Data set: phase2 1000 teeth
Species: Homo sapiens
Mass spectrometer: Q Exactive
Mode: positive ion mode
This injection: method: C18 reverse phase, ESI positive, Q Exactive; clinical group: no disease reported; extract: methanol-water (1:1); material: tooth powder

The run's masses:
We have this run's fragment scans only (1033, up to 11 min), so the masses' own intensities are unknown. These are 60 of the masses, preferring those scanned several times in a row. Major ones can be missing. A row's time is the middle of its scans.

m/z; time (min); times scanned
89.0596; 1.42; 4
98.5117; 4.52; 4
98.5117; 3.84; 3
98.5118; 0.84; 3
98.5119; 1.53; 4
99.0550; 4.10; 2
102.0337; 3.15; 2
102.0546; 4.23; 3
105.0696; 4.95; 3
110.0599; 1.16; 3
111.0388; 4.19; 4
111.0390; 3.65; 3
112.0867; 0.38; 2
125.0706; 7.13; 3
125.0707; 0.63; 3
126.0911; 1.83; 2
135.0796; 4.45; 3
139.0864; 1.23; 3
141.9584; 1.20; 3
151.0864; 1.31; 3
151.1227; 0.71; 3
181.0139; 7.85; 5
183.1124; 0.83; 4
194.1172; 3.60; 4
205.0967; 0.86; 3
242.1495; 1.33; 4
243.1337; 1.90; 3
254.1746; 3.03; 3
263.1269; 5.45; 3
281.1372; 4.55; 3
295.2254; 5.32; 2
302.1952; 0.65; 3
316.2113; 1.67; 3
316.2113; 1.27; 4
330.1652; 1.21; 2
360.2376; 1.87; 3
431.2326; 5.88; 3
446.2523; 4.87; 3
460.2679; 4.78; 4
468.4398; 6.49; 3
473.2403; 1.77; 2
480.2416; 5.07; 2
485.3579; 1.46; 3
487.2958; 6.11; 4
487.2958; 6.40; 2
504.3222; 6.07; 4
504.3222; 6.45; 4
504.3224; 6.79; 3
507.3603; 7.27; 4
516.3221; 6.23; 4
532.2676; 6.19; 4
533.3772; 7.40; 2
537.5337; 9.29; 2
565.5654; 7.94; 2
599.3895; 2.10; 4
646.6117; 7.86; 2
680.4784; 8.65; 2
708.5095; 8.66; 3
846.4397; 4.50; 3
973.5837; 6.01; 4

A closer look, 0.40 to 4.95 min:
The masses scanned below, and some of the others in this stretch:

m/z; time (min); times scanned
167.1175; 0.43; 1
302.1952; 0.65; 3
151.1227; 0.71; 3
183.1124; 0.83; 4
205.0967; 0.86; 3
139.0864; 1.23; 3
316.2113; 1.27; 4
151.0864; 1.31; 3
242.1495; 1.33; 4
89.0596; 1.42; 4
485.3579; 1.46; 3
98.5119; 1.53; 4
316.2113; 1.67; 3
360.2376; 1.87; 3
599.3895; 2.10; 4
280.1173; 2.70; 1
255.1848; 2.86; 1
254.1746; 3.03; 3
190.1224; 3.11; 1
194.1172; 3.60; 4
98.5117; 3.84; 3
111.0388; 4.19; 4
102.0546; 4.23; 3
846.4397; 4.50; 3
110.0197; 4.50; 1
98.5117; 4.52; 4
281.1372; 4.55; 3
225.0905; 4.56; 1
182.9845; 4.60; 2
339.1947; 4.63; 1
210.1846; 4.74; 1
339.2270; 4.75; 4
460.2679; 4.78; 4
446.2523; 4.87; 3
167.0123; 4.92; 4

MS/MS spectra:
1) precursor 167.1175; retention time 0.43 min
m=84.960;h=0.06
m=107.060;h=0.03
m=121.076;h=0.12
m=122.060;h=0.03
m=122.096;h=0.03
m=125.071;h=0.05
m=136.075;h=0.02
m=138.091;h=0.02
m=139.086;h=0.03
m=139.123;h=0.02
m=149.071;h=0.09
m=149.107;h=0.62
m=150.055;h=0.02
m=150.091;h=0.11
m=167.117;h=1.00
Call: Likely formula C9H14N2O ([M+H]+, ion C9H15N2O+).
Annotated peaks:
- m/z 107.060 C6H7N2+
- m/z 121.076 C7H9N2+
- m/z 122.060 C7H8NO+
- m/z 122.096 C8H12N+
- m/z 125.071 C6H9N2O+
- m/z 139.086 C7H11N2O+
- m/z 149.107 C9H13N2+
- m/z 150.091 C9H12NO+
- m/z 167.117 precursor

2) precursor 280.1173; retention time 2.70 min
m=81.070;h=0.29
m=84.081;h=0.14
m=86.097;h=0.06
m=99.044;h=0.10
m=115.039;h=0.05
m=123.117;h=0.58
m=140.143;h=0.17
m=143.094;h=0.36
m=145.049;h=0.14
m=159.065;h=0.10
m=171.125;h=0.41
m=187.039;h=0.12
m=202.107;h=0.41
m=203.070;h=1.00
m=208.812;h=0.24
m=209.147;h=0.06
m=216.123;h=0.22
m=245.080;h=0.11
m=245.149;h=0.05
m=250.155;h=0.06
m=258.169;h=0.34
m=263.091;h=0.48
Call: The ion is C14H18NO5+.
Annotated peaks:
- m/z 81.070 C6H9+
- m/z 99.044 C5H7O2+
- m/z 115.039 C5H7O3+
- m/z 123.117 C9H15+
- m/z 145.049 C6H9O4+
- m/z 159.065 C7H11O4+
- m/z 187.039 C11H7O3+
- m/z 203.070 C12H11O3+
- m/z 245.080 C14H13O4+
- m/z 263.091 C14H15O5+

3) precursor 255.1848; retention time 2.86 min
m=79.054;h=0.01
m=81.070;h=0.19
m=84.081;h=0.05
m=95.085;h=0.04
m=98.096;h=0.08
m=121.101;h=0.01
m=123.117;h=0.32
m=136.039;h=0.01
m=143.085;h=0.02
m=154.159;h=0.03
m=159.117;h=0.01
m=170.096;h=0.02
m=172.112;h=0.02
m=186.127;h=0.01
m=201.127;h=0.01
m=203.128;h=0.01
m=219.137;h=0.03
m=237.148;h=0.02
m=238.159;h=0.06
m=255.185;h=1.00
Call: The ion is C17H23N2+.
Annotated peaks:
- m/z 79.054 C6H7+
- m/z 81.070 C6H9+
- m/z 84.081 C5H10N+
- m/z 95.085 C7H11+
- m/z 98.096 C6H12N+
- m/z 123.117 C9H15+
- m/z 143.085 C11H11+
- m/z 170.096 C12H12N+
- m/z 172.112 C12H14N+
- m/z 238.159 C17H20N+
- m/z 255.185 precursor

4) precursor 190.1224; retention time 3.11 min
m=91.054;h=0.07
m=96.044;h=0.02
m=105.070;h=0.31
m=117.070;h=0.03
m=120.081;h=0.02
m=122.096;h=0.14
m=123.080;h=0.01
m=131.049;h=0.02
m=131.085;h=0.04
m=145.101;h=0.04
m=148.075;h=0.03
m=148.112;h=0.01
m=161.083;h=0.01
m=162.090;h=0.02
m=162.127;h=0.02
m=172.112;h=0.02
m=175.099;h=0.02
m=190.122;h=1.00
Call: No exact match. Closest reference: C3 1 N-Acyl 2-phenylethylamine, C=CC(=O)NCCc1ccccc1 ([M+H]+ 176.1070), shifted by +14.0157 (+CH2). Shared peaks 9, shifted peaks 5. That gives C12H15NO ([M+H]+). Likely change: one more CH2 (methylated form or homolog). Treat the relationship as a lead only.
Annotated peaks:
- m/z 91.054 C7H7+
- m/z 105.070 C8H9+
- m/z 117.070 C9H9+
- m/z 120.081 C8H10N+
- m/z 122.096 C8H12N+
- m/z 131.049 C9H7O+
- m/z 131.085 C10H11+
- m/z 145.101 C11H13+
- m/z 148.075 C9H10NO+
- m/z 148.112 C10H14N+
- m/z 162.090 C10H12NO+
- m/z 162.127 C11H16N+
- m/z 172.112 C12H14N+
- m/z 190.122 precursor

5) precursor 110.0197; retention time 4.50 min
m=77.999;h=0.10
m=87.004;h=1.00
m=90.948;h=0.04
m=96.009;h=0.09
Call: Likely inorganic or metal-containing ion.

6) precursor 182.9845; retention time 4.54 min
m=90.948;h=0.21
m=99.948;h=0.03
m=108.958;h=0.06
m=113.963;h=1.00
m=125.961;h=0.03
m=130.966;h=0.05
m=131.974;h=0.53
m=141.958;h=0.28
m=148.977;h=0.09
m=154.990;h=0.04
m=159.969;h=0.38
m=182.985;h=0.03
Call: Probably not a sample metabolite as such: iron adduct ion, FeC5H7N2O2+.

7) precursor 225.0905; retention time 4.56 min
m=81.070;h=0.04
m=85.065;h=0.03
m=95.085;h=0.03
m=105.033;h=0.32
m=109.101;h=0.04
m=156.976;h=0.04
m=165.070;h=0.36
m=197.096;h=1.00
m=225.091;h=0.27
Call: Tentatively methyl 2-hydroxy-2,2-diphenylacetate, COC(=O)C(O)(c1ccccc1)c1ccccc1 (C15H14O3, [M+H-H2O]+).
Annotated peaks:
- m/z 105.033 C7H5O+
- m/z 165.070 C13H9+
- m/z 197.096 C14H13O+
- m/z 225.091 precursor
Ranked candidates for C15H14O3 [M+H-H2O]+:
- methyl 2-hydroxy-2,2-diphenylacetate, COC(=O)C(O)(c1ccccc1)c1ccccc1 (0.67)
- not listed (0.33)

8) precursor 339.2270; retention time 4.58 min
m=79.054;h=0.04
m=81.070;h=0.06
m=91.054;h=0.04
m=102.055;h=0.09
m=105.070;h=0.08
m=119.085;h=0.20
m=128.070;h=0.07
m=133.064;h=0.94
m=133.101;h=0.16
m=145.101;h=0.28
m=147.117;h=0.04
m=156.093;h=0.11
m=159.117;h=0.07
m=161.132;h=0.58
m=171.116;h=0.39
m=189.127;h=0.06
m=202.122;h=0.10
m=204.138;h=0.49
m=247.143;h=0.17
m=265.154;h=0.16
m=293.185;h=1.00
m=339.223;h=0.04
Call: Tentative composition C18H31N2O4+.
Annotated peaks:
- m/z 79.054 C6H7+
- m/z 81.070 C6H9+
- m/z 91.054 C7H7+
- m/z 102.055 C4H8NO2+
- m/z 105.070 C8H9+
- m/z 119.085 C9H11+
- m/z 128.070 C6H10NO2+
- m/z 133.064 C9H9O+
- m/z 133.101 C10H13+
- m/z 145.101 C11H13+
- m/z 147.117 C11H15+
- m/z 156.093 C12H12+•
- m/z 159.117 C12H15+
- m/z 161.132 C12H17+
- m/z 171.116 C13H15+
- m/z 189.127 C13H17O+
- m/z 204.138 C13H18NO+
- m/z 265.154 C14H21N2O3+
- m/z 293.185 C16H25N2O3+
- m/z 339.223 precursor

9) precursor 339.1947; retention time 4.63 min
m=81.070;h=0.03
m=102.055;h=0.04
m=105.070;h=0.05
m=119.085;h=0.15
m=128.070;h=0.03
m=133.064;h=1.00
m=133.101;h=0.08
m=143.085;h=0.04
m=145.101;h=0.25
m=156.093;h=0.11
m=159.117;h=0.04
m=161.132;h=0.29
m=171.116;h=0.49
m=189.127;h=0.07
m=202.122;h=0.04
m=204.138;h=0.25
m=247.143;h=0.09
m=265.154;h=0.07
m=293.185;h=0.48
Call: The ion is C22H27O3+. Class: Benzene and substituted derivatives. This scan alone may not settle the call.
Annotated peaks:
- m/z 105.070 C8H9+
- m/z 119.085 C9H11+
- m/z 133.064 C9H9O+
- m/z 133.101 C10H13+
- m/z 145.101 C11H13+
- m/z 156.093 C12H12+•
- m/z 159.117 C12H15+
- m/z 161.132 C12H17+
- m/z 171.116 C13H15+
- m/z 189.127 C13H17O+

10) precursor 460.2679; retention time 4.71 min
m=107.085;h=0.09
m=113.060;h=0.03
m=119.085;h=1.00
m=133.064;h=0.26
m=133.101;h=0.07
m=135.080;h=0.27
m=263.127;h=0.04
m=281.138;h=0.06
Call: Likely formula C26H34O6 ([M+NH4]+, ion C26H38NO6+). This scan alone may not settle the call.
Annotated peaks:
- m/z 107.085 C8H11+
- m/z 119.085 C9H11+
- m/z 133.064 C9H9O+
- m/z 133.101 C10H13+
- m/z 135.080 C9H11O+
- m/z 263.127 C15H19O4+
- m/z 281.138 C15H21O5+

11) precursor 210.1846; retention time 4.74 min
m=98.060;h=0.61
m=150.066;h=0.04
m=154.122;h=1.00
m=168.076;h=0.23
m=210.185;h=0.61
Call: Likely formula C13H23NO ([M+H]+, ion C13H24NO+).
Annotated peaks:
- m/z 98.060 C5H8NO+
- m/z 154.122 C9H16NO+
- m/z 210.185 precursor

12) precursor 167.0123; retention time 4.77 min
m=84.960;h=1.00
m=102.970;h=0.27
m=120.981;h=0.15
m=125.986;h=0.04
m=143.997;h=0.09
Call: Likely inorganic or metal-containing ion.

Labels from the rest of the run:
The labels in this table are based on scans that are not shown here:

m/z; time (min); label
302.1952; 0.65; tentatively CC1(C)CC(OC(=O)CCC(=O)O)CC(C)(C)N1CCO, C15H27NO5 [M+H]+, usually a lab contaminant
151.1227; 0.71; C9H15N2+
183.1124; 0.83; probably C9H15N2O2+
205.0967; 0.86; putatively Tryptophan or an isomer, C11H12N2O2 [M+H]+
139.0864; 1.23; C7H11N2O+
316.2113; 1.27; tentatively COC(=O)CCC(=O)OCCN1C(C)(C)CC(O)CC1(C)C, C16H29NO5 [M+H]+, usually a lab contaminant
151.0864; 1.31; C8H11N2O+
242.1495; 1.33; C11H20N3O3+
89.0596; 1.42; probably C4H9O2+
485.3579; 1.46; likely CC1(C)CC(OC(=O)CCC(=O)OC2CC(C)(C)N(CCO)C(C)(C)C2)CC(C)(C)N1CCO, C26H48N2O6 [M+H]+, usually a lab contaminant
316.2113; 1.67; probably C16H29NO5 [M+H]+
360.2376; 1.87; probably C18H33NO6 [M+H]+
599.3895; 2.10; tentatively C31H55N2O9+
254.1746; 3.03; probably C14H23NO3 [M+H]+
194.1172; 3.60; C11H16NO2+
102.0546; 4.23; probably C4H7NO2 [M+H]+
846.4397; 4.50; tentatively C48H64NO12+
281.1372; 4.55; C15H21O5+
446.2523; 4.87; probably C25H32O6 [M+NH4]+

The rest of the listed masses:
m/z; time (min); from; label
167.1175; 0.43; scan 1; probably C9H14N2O [M+H]+
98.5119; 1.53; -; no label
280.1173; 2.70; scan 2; C14H18NO5+
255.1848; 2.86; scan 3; C17H23N2+
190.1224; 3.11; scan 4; probably C12H15NO [M+H]+
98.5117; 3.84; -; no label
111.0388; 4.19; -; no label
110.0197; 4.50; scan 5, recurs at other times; probably an inorganic or metal-containing ion (perhaps background, or a peak's tail)
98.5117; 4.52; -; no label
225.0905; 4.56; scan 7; tentatively methyl 2-hydroxy-2,2-diphenylacetate, C15H14O3 [M+H-H2O]+
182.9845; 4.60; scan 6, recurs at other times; probably an iron adduct ion (perhaps background, or a peak's tail)
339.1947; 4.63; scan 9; probably C22H27O3+
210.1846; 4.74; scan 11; probably C13H23NO [M+H]+
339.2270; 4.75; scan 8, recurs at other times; tentatively C18H31N2O4+ (perhaps background, or a peak's tail)
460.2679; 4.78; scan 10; probably C26H34O6 [M+NH4]+
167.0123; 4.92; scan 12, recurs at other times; probably an inorganic or metal-containing ion (perhaps background, or a peak's tail)